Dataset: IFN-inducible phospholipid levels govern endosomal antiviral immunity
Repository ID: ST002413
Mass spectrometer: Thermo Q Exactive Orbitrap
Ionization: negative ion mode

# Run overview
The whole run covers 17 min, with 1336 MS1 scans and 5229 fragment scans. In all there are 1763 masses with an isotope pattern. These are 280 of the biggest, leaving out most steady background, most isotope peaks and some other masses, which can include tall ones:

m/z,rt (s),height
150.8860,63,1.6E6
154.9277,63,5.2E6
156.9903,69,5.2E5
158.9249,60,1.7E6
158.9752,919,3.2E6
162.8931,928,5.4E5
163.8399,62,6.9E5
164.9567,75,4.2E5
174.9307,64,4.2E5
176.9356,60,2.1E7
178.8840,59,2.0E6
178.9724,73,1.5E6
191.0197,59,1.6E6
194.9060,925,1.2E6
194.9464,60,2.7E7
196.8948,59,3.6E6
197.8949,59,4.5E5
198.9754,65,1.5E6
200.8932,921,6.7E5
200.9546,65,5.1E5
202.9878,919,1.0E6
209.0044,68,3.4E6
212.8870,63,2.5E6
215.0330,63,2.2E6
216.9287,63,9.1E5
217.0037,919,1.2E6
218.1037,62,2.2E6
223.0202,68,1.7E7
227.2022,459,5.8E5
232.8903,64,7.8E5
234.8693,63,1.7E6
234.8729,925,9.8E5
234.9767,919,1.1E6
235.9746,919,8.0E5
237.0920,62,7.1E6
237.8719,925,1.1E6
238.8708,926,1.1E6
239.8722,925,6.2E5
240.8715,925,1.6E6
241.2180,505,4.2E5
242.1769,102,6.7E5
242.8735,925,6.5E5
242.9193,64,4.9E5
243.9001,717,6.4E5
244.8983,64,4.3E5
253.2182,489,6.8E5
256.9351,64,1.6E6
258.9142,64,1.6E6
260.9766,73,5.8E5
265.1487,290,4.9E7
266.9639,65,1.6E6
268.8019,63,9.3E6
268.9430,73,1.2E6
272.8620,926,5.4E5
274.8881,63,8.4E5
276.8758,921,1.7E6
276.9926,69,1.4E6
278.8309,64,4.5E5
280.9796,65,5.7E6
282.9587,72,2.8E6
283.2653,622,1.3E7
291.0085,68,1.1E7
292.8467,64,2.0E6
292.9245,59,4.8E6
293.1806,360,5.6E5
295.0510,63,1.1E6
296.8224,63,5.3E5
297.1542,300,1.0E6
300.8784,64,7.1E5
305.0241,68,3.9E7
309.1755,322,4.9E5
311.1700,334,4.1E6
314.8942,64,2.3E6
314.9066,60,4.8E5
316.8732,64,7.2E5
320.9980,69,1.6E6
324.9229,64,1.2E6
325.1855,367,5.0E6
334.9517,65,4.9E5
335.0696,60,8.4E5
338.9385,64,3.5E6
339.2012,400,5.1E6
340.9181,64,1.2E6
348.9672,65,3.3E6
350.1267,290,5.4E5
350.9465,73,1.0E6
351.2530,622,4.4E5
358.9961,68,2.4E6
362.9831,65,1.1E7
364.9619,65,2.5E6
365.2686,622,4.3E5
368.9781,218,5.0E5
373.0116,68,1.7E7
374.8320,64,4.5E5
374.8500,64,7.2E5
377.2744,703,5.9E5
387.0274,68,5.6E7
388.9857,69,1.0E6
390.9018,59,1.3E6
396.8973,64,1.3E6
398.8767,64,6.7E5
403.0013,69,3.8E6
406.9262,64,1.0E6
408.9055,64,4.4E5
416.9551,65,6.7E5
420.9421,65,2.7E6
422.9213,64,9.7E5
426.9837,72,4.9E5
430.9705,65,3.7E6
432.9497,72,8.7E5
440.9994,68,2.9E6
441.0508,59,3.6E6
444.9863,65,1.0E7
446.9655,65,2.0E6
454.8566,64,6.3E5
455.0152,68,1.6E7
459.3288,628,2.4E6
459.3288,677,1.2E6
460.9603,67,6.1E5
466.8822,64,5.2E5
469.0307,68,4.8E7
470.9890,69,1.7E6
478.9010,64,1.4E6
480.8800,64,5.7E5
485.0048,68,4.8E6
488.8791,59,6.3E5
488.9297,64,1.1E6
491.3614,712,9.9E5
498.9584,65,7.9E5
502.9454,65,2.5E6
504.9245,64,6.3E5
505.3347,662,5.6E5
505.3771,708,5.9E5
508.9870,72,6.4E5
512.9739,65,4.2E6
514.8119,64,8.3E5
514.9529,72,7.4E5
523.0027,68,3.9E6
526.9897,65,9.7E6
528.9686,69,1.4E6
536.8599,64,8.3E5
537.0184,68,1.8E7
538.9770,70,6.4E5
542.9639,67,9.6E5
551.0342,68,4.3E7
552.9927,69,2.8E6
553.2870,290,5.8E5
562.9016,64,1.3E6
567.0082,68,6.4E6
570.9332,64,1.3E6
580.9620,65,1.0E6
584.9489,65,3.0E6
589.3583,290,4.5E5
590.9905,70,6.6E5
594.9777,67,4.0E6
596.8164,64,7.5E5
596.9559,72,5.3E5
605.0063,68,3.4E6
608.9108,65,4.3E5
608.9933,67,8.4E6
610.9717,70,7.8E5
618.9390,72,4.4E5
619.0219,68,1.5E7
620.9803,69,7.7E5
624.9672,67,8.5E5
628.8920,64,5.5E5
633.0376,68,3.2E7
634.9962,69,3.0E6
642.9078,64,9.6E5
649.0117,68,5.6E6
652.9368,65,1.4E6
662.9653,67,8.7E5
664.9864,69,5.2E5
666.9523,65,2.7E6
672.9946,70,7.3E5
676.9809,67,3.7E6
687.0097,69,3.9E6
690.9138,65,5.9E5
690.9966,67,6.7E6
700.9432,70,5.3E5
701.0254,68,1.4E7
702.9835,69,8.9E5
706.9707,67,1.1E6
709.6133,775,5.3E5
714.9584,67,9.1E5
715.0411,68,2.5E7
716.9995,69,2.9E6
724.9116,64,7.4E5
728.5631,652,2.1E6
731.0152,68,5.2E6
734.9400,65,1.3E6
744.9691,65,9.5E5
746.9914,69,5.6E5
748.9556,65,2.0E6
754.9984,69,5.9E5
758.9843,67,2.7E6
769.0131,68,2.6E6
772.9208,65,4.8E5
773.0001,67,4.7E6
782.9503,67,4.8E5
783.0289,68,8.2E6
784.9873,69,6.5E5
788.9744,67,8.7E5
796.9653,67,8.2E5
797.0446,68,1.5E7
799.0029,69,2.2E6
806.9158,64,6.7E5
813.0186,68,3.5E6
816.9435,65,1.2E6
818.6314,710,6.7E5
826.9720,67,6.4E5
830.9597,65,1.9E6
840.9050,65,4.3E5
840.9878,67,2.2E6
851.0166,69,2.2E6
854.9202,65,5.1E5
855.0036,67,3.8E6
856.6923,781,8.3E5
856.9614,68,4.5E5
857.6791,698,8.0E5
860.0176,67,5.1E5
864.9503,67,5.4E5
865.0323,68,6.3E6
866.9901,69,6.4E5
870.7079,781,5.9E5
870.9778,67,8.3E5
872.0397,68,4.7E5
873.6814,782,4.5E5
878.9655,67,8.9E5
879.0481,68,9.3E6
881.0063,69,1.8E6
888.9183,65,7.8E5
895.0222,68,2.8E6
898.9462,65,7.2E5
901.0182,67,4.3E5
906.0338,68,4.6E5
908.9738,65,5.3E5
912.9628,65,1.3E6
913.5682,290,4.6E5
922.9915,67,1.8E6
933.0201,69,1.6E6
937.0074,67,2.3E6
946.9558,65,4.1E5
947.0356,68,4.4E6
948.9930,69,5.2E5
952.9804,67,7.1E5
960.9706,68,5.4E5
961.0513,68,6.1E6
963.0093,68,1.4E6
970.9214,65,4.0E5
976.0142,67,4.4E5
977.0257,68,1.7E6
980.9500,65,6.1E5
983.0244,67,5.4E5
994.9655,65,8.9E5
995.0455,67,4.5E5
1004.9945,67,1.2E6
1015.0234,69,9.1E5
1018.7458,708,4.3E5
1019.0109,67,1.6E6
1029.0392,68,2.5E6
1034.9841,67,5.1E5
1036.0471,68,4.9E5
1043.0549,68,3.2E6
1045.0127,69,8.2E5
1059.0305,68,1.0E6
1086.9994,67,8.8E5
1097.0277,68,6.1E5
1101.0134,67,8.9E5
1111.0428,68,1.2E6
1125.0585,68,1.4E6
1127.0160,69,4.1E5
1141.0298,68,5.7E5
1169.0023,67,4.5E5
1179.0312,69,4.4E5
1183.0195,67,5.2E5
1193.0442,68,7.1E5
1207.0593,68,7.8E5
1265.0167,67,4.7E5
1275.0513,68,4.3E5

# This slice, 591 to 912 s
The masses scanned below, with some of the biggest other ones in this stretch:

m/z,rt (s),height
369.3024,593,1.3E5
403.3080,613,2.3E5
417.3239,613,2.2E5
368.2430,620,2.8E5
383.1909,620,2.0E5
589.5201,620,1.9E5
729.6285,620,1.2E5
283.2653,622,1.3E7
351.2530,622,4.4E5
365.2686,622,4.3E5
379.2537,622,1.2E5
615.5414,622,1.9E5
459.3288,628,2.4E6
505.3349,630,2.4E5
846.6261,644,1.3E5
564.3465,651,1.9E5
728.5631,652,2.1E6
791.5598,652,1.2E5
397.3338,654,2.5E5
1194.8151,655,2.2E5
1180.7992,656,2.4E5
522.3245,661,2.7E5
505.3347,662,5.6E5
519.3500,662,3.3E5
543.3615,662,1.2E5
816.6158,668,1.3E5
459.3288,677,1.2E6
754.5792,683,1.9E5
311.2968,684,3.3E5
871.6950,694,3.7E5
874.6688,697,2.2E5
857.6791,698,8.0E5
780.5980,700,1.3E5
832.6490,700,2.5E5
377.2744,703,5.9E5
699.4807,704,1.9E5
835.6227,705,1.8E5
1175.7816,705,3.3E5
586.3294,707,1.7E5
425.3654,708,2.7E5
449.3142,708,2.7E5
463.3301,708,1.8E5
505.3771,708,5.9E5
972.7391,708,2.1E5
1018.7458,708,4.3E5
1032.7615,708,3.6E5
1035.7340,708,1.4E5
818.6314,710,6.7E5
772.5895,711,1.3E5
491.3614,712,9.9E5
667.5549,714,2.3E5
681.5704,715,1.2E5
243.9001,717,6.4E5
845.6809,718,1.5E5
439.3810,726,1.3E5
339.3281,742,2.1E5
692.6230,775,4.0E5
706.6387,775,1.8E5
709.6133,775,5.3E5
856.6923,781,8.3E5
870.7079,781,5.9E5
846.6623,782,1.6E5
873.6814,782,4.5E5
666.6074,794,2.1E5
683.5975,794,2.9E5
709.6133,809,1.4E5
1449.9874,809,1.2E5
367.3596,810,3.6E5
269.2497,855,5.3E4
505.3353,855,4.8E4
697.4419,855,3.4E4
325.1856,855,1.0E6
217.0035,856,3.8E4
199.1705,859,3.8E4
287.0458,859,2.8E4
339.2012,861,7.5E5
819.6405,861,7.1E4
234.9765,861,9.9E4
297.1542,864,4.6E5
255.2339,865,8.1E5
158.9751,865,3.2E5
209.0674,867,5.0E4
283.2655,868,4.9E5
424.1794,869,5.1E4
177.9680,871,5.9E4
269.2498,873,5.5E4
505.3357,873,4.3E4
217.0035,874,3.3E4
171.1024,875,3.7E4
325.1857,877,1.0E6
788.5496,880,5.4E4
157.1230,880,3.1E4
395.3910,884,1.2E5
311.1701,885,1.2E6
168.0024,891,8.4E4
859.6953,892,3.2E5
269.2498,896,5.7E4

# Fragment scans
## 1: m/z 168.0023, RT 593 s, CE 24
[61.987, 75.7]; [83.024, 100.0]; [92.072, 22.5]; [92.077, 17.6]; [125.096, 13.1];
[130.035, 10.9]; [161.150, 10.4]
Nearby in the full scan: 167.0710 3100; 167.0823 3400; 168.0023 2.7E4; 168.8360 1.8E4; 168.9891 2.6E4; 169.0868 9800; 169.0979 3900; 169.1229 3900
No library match. Formula: undetermined.

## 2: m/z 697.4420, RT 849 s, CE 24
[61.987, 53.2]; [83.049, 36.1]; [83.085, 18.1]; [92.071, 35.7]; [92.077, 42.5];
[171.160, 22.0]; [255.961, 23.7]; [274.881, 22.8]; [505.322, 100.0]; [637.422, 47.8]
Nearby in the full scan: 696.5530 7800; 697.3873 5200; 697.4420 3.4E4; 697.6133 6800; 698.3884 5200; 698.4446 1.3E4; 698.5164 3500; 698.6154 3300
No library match. Formula: undetermined. Neutral losses: C2H4O2 to 637.422.

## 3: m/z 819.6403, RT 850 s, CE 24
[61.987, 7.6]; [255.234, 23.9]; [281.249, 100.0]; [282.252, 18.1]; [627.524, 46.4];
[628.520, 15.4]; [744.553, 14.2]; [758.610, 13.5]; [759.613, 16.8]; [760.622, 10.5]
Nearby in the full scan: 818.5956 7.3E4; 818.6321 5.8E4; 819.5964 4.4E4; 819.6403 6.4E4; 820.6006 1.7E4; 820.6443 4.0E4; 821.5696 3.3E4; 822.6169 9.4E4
Likely the lipid PC O-36:1 (C44H88NO7P, [M+HCOO]-). The selected precursor is its M+1 isotope peak.

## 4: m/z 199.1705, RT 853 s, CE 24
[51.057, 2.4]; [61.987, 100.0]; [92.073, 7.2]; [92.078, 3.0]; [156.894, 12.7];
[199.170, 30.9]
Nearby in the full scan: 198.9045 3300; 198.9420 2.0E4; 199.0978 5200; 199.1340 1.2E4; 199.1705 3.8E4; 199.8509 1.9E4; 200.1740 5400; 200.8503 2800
Likely inorganic or metal-containing ion. The spectrum may be mixed.

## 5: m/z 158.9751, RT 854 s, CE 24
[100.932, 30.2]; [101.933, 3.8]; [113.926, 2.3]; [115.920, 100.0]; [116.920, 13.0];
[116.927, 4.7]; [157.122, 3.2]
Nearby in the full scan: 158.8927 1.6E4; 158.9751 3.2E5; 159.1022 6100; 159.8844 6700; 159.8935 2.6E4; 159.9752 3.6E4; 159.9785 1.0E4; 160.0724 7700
Likely inorganic or metal-containing ion.

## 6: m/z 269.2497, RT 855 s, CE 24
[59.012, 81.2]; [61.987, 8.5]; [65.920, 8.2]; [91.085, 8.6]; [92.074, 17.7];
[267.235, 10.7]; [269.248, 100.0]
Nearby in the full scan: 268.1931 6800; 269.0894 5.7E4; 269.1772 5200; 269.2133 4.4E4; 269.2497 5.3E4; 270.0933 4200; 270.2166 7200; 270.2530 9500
The ion is C17H33O2-.
Peaks:
- 59.012 C2H3O2-
- 269.248 precursor

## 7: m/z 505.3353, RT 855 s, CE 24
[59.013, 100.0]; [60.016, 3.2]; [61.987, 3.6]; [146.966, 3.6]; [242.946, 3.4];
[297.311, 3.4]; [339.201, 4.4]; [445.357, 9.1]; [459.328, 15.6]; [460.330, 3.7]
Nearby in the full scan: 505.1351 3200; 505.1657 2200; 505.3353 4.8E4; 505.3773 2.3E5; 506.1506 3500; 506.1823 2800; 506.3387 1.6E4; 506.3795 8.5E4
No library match. Formula: undetermined. The spectrum may be mixed.

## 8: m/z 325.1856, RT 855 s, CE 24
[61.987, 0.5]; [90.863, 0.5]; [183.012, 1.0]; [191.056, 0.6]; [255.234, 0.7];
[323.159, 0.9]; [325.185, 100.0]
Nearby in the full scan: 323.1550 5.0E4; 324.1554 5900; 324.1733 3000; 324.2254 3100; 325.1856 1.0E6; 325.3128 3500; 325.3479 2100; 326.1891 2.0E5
The ion is C18H29O3S-.

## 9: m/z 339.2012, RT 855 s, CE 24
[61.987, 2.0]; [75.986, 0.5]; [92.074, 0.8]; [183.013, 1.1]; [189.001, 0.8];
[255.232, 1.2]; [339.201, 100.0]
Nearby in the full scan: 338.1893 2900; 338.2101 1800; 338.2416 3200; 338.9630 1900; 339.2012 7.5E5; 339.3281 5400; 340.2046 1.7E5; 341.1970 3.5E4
Tentative composition C19H31O3S-.

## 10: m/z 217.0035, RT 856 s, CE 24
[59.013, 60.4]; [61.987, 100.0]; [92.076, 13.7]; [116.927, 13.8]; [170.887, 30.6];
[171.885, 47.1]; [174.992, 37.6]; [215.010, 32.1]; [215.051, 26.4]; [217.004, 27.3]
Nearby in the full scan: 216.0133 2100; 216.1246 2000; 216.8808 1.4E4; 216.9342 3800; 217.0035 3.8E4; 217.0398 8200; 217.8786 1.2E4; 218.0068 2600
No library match. Formula: undetermined. Neutral losses: C2H2O to 174.992.

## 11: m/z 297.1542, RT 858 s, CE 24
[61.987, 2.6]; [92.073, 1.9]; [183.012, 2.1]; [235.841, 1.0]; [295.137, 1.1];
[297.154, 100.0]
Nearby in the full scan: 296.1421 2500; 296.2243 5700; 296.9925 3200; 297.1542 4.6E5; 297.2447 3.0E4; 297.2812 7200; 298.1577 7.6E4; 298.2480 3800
The ion is C16H25O3S-. A better scan would help confirm this.

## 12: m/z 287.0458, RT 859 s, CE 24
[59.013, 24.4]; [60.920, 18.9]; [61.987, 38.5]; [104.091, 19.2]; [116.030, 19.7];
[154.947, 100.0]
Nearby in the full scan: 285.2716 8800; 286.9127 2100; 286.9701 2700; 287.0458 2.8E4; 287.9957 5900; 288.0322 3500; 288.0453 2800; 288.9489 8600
Likely inorganic or metal-containing ion.

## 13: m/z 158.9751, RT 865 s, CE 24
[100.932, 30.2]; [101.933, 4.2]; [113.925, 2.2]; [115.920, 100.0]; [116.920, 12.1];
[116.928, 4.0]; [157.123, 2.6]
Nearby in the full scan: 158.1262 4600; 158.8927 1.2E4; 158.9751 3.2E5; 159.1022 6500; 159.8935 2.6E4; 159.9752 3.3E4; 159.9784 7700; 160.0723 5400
Likely inorganic or metal-containing ion.

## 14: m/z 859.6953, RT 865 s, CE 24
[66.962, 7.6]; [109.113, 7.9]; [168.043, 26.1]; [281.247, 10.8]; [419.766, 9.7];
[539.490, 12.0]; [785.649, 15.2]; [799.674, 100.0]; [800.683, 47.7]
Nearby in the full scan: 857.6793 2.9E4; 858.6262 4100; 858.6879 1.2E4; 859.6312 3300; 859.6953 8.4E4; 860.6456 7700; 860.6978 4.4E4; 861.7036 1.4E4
sphingomyelin; SM 42:1;O2; C47H95N2O6P; [M+HCOO]-. Only the total of carbons and double bonds is known.
Peaks:
- 168.043 C4H11NO4P-
- 281.247 C18H33O2-
- 799.674 C46H92N2O6P-

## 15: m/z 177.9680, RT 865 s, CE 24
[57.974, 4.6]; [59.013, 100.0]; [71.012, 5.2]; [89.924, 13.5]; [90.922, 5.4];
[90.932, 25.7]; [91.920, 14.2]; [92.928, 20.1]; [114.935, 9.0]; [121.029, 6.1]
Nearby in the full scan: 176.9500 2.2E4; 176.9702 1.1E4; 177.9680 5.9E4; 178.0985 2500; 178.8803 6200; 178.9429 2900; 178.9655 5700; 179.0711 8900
Likely inorganic or metal-containing ion.

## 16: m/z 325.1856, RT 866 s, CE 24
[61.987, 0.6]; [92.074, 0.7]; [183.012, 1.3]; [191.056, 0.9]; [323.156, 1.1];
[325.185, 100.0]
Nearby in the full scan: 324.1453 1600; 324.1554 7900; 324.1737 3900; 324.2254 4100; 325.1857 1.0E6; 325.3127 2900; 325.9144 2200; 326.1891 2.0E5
Tentative composition C18H29O3S-.

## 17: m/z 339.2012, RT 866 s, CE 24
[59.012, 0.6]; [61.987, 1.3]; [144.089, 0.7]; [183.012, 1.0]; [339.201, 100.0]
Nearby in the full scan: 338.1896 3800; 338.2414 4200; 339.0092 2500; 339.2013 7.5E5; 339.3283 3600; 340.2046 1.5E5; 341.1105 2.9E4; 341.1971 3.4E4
Tentative composition C19H31O3S-. A better scan would help confirm this.

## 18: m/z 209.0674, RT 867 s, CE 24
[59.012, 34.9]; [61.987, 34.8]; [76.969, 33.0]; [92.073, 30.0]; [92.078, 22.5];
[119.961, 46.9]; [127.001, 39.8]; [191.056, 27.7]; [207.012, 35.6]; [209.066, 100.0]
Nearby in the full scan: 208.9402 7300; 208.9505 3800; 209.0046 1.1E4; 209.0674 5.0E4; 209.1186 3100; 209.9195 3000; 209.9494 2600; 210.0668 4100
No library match. Formula: undetermined. Neutral losses: H2O to 191.056.

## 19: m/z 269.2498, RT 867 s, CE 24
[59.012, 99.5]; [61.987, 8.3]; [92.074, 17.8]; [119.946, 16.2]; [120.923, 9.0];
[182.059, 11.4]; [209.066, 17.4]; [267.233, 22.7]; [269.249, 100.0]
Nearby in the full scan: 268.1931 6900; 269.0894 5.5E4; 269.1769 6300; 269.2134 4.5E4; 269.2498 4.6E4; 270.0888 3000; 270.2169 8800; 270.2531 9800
Ion C17H33O2-, likely [M-H]- of C17H34O2; structure open.
Peaks:
- 59.012 C2H3O2-
- 269.249 precursor

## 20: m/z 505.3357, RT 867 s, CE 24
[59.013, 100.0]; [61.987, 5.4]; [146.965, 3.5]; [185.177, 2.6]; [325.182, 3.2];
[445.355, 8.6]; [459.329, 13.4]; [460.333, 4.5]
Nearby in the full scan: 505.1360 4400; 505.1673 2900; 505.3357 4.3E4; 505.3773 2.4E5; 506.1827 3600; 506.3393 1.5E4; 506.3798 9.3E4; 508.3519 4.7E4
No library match. Formula: undetermined. The spectrum may be mixed.

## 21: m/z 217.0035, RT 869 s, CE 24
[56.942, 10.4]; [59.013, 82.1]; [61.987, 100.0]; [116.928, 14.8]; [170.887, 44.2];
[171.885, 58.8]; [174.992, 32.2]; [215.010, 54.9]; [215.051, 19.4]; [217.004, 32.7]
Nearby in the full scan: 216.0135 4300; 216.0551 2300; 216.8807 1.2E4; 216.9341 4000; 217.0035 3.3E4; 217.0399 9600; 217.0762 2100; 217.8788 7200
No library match. Formula: undetermined. Neutral losses: C2H2O to 174.992.

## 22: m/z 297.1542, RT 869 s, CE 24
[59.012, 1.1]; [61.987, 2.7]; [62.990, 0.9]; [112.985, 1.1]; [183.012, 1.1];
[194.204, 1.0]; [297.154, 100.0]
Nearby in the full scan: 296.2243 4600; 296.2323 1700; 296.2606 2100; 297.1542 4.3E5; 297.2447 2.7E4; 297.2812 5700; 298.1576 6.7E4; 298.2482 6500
The ion is C16H25O3S-. A better scan would help confirm this.

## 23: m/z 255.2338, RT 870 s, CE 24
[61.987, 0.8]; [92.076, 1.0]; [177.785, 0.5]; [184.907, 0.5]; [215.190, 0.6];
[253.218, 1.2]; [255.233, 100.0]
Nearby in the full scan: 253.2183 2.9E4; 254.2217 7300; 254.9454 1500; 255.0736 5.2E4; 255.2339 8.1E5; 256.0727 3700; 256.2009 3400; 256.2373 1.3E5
Tentative composition C16H31O2-.

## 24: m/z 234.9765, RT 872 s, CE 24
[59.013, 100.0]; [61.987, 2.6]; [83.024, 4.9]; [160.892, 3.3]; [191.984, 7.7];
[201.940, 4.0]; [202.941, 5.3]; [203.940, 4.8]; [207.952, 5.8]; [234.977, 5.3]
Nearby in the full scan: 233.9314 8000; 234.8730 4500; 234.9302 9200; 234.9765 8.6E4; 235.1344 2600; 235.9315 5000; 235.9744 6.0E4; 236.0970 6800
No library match. Formula candidates: C6H4ClN2O6- 0.79. If C6H4ClN2O6-: fragments: 83.024 C3H3N2O-, 59.013 C2H3O2-.

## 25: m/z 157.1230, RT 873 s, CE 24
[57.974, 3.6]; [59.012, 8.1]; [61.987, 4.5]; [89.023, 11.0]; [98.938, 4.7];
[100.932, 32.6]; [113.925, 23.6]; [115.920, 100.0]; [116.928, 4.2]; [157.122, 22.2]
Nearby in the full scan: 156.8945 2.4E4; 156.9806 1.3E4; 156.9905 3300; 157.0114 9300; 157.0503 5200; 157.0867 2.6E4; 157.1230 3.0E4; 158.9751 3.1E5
Tentative composition C9H17O2-. Some main peaks are unassigned, so the spectrum may be mixed. The spectrum may be mixed.

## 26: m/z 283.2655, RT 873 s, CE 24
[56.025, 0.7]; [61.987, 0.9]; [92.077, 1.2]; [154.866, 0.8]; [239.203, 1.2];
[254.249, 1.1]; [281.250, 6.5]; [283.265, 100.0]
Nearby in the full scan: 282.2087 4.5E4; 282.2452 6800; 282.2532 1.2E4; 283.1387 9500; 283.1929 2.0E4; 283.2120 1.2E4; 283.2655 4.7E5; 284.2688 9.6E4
The ion is C18H35O2-.

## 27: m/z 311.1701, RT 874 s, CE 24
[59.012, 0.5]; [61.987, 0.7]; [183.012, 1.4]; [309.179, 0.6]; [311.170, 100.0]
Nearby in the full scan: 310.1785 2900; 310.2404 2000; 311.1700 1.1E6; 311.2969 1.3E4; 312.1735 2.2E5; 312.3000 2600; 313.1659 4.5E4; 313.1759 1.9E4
Tentative composition C17H27O3S-. A better scan would help confirm this.
Peaks:
- 59.012 C2H3O2-
- 183.012 C8H7O3S-
- 311.170 precursor

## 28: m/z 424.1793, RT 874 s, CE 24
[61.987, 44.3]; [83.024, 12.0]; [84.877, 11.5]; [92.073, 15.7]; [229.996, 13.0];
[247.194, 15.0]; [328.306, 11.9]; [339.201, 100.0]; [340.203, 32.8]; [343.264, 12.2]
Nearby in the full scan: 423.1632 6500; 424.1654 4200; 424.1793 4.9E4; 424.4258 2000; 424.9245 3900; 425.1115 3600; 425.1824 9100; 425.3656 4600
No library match. Formula: undetermined.

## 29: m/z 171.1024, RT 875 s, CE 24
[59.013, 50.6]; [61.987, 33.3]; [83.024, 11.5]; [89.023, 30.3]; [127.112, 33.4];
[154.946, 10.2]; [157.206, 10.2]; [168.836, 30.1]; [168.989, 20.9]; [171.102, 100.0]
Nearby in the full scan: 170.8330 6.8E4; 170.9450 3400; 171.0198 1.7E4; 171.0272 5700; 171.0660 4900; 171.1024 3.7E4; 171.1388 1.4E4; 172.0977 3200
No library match. Formula: undetermined. The spectrum may be mixed.

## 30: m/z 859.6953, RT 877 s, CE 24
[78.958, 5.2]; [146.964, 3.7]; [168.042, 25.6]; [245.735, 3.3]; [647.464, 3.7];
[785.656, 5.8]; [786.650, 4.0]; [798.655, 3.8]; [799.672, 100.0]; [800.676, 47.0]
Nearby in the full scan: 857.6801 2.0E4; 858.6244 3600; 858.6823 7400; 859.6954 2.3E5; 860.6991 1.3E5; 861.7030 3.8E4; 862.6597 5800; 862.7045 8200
sphingomyelin; SM 42:1;O2; C47H95N2O6P; [M+HCOO]-. Only the total of carbons and double bonds is known.
Peaks:
- 78.958 O3P-
- 168.042 C4H11NO4P-
- 785.656 C45H90N2O6P-
- 799.672 C46H92N2O6P-

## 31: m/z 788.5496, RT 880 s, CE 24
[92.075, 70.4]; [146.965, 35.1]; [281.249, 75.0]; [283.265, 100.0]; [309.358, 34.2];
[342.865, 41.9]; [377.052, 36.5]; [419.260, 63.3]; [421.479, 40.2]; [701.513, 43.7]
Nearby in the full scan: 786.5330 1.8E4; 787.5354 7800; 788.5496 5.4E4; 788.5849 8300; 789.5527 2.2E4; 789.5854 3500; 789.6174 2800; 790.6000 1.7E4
Level 3: PS 18:0_18:1 | C42H80NO10P | [M-H]-.
Peaks:
- 281.249 C18H33O2-
- 283.265 C18H35O2-
- 421.479 C30H61-
- 701.513 C39H74O8P-

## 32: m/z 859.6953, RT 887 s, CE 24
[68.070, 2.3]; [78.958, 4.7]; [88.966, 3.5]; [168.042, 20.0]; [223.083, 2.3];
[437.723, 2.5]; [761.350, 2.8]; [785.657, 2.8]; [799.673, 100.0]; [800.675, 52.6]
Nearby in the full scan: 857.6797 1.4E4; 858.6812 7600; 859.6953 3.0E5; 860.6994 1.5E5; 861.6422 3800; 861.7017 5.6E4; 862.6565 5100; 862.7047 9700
Fragments are those of a sphingomyelin. Mass fits SM 42:1;O2, C47H95N2O6P, as [M+HCOO]-.
Peaks:
- 78.958 O3P-
- 168.042 C4H11NO4P-
- 799.673 C46H92N2O6P-

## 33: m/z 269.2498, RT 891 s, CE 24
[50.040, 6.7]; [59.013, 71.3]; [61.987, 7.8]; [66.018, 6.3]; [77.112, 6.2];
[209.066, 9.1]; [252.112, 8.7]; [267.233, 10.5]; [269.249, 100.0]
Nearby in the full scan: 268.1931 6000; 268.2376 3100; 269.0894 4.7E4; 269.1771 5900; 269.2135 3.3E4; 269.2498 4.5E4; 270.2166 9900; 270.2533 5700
The ion is C17H33O2-. Likely class: Fatty Acyls.
Peaks:
- 59.013 C2H3O2-
- 269.249 precursor

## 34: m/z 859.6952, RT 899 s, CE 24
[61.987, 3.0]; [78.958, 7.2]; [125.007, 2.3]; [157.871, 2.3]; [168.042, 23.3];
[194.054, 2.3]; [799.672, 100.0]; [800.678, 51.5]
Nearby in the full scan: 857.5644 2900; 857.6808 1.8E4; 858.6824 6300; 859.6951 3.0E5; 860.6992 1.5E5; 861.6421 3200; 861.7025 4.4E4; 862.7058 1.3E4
SM 42:1;O2, C47H95N2O6P, [M+HCOO]-; sphingomyelin by its class-specific fragments.
Peaks:
- 168.042 C4H11NO4P-
- 799.672 C46H92N2O6P-

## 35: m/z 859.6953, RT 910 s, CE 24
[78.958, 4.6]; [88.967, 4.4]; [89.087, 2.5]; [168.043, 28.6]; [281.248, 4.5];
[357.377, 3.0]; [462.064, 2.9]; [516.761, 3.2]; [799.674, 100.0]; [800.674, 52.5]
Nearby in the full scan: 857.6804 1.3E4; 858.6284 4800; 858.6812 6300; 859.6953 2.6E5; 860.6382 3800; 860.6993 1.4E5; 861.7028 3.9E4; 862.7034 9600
Lipid: SM 42:1;O2 (C47H95N2O6P, [M+HCOO]-). Sum composition; the individual chains are not resolved.
Peaks:
- 78.958 O3P-
- 168.043 C4H11NO4P-
- 281.248 C18H33O2-
- 799.674 C46H92N2O6P-

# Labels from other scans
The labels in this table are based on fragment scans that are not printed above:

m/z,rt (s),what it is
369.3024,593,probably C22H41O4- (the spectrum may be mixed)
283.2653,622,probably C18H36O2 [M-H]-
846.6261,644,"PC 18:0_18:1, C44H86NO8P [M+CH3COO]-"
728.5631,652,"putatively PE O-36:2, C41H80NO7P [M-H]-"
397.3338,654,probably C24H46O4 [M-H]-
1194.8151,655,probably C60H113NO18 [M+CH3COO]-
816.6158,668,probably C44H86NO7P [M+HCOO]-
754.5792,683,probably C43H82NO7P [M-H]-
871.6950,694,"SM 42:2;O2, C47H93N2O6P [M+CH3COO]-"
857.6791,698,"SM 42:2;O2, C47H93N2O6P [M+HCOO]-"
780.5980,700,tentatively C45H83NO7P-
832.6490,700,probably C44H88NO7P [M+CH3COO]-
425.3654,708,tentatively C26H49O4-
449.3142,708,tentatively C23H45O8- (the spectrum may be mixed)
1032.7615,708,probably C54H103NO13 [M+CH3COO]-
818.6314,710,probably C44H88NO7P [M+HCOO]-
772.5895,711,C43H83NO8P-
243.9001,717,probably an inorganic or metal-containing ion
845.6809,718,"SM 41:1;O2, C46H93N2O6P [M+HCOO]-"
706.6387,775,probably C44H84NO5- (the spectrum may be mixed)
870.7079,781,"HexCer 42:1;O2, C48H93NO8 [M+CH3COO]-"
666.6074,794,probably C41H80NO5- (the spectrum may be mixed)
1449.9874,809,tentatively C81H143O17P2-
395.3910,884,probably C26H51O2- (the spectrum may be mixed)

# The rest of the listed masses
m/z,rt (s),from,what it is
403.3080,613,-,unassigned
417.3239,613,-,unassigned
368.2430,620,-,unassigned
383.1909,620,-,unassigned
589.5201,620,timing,probably [2M+Na-2H]- of the molecule that gives 283.2653 (C18H36O2)
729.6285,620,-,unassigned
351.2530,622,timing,probably [M-H+HCOONa]- of the molecule that gives 283.2653 (C18H36O2)
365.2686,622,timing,probably [M-H+CH3COONa]- of the molecule that gives 283.2653 (C18H36O2)
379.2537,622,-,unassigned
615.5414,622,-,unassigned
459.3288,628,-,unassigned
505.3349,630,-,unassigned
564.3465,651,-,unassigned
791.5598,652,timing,probably [M+NO3]- of the molecule that gives 728.5631 (putatively PE O-36:2)
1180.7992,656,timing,probably [M+HCOO]- of the molecule that gives 1194.8151 (C60H113NO18)
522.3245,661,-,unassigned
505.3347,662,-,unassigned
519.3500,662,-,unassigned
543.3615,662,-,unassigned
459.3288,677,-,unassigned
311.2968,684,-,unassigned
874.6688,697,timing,probably [M+NO3]- of the molecule that gives 857.6791 (SM 42:2;O2)
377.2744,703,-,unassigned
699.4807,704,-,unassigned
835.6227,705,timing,probably [M+NO3]- of the molecule that gives 818.6314 (C44H88NO7P)
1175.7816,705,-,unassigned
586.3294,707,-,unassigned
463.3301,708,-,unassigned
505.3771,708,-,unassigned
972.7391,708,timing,probably [M-H]- of the molecule that gives 1032.7615 (C54H103NO13)
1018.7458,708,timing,probably [M+HCOO]- of the molecule that gives 1032.7615 (C54H103NO13)
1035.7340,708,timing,probably [M+NO3]- of the molecule that gives 1032.7615 (C54H103NO13)
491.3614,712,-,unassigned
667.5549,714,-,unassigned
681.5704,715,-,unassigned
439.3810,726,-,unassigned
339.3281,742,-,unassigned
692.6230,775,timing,probably [M+HCOO]- of the molecule that gives 706.6387 (C42H81NO3)
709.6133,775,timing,probably [M+NO3]- of the molecule that gives 706.6387 (C42H81NO3)
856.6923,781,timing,probably [M+HCOO]- of the molecule that gives 870.7079 (HexCer 42:1;O2)
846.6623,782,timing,probably [M+Cl]- of the molecule that gives 870.7079 (HexCer 42:1;O2)
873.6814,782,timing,probably [M+NO3]- of the molecule that gives 870.7079 (HexCer 42:1;O2)
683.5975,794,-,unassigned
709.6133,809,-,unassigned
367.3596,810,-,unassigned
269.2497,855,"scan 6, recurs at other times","C17H33O2- (perhaps background, or a peak's tail)"
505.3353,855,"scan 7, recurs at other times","unassigned (perhaps background, or a peak's tail)"
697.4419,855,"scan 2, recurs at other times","unassigned (perhaps background, or a peak's tail)"
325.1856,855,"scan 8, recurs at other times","probably C18H29O3S- (perhaps background, or a peak's tail)"
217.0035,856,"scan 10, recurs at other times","unassigned (perhaps background, or a peak's tail)"
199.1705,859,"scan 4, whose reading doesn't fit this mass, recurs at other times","unassigned (perhaps background, or a peak's tail)"
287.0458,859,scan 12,probably an inorganic or metal-containing ion
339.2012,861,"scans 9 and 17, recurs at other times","tentatively C19H31O3S- (perhaps background, or a peak's tail)"
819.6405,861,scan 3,perhaps an isotope peak of C45H89NO9P-
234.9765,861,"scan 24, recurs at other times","unassigned (perhaps background, or a peak's tail)"
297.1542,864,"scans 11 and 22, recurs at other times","probably C16H25O3S- (perhaps background, or a peak's tail)"
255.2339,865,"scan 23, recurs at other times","tentatively C16H31O2- (perhaps background, or a peak's tail)"
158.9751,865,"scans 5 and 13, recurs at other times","probably an inorganic or metal-containing ion (perhaps background, or a peak's tail)"
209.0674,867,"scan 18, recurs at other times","unassigned (perhaps background, or a peak's tail)"
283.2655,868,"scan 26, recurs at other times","probably C18H35O2- (perhaps background, or a peak's tail)"
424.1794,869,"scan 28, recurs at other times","unassigned (perhaps background, or a peak's tail)"
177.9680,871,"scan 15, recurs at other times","probably an inorganic or metal-containing ion (perhaps background, or a peak's tail)"
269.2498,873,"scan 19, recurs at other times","probably C17H34O2 [M-H]- (perhaps background, or a peak's tail)"
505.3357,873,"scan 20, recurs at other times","unassigned (perhaps background, or a peak's tail)"
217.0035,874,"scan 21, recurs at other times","unassigned (perhaps background, or a peak's tail)"
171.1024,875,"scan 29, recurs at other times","unassigned (perhaps background, or a peak's tail)"
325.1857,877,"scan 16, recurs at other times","tentatively C18H29O3S- (perhaps background, or a peak's tail)"
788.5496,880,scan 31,"PS 18:0_18:1, C42H80NO10P [M-H]-"
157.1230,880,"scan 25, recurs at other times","tentatively C9H17O2- (the spectrum may be mixed) (perhaps background, or a peak's tail)"
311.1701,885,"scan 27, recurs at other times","tentatively C17H27O3S- (perhaps background, or a peak's tail)"
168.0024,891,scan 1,unassigned
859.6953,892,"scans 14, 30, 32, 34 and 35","SM 42:1;O2, C47H95N2O6P [M+HCOO]-"
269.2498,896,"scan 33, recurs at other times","C17H33O2- (perhaps background, or a peak's tail)"

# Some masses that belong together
- At 622 s, 4 masses probably come from one molecule, C18H36O2: 283.2653 [M-H]-, 351.2530 [M-H+HCOONa]-, 365.2686 [M-H+CH3COONa]- and 589.5201 [2M+Na-2H]-.
- At 652 s, 2 masses probably come from one molecule, putatively PE O-36:2 (C41H80NO7P): 728.5631 [M-H]- and 791.5598 [M+NO3]-.
- At 655 s, 2 masses probably come from one molecule, C60H113NO18: 1194.8151 [M+CH3COO]- and 1180.7992 [M+HCOO]-.
- At 698 s, 2 masses probably come from one molecule, SM 42:2;O2 (C47H93N2O6P): 857.6791 [M+HCOO]- and 874.6688 [M+NO3]-.
- At 708 s, 4 masses probably come from one molecule, C54H103NO13: 1032.7615 [M+CH3COO]-, 972.7391 [M-H]-, 1018.7458 [M+HCOO]- and 1035.7340 [M+NO3]-.
- At 710 s, 2 masses probably come from one molecule, C44H88NO7P: 818.6314 [M+HCOO]- and 835.6227 [M+NO3]-.
- At 775 s, 3 masses probably come from one molecule, C42H81NO3: 706.6387 [M+CH3COO]-, 692.6230 [M+HCOO]- and 709.6133 [M+NO3]-.
- At 781 s, 4 masses probably come from one molecule, HexCer 42:1;O2 (C48H93NO8): 870.7079 [M+CH3COO]-, 856.6923 [M+HCOO]-, 846.6623 [M+Cl]- and 873.6814 [M+NO3]-.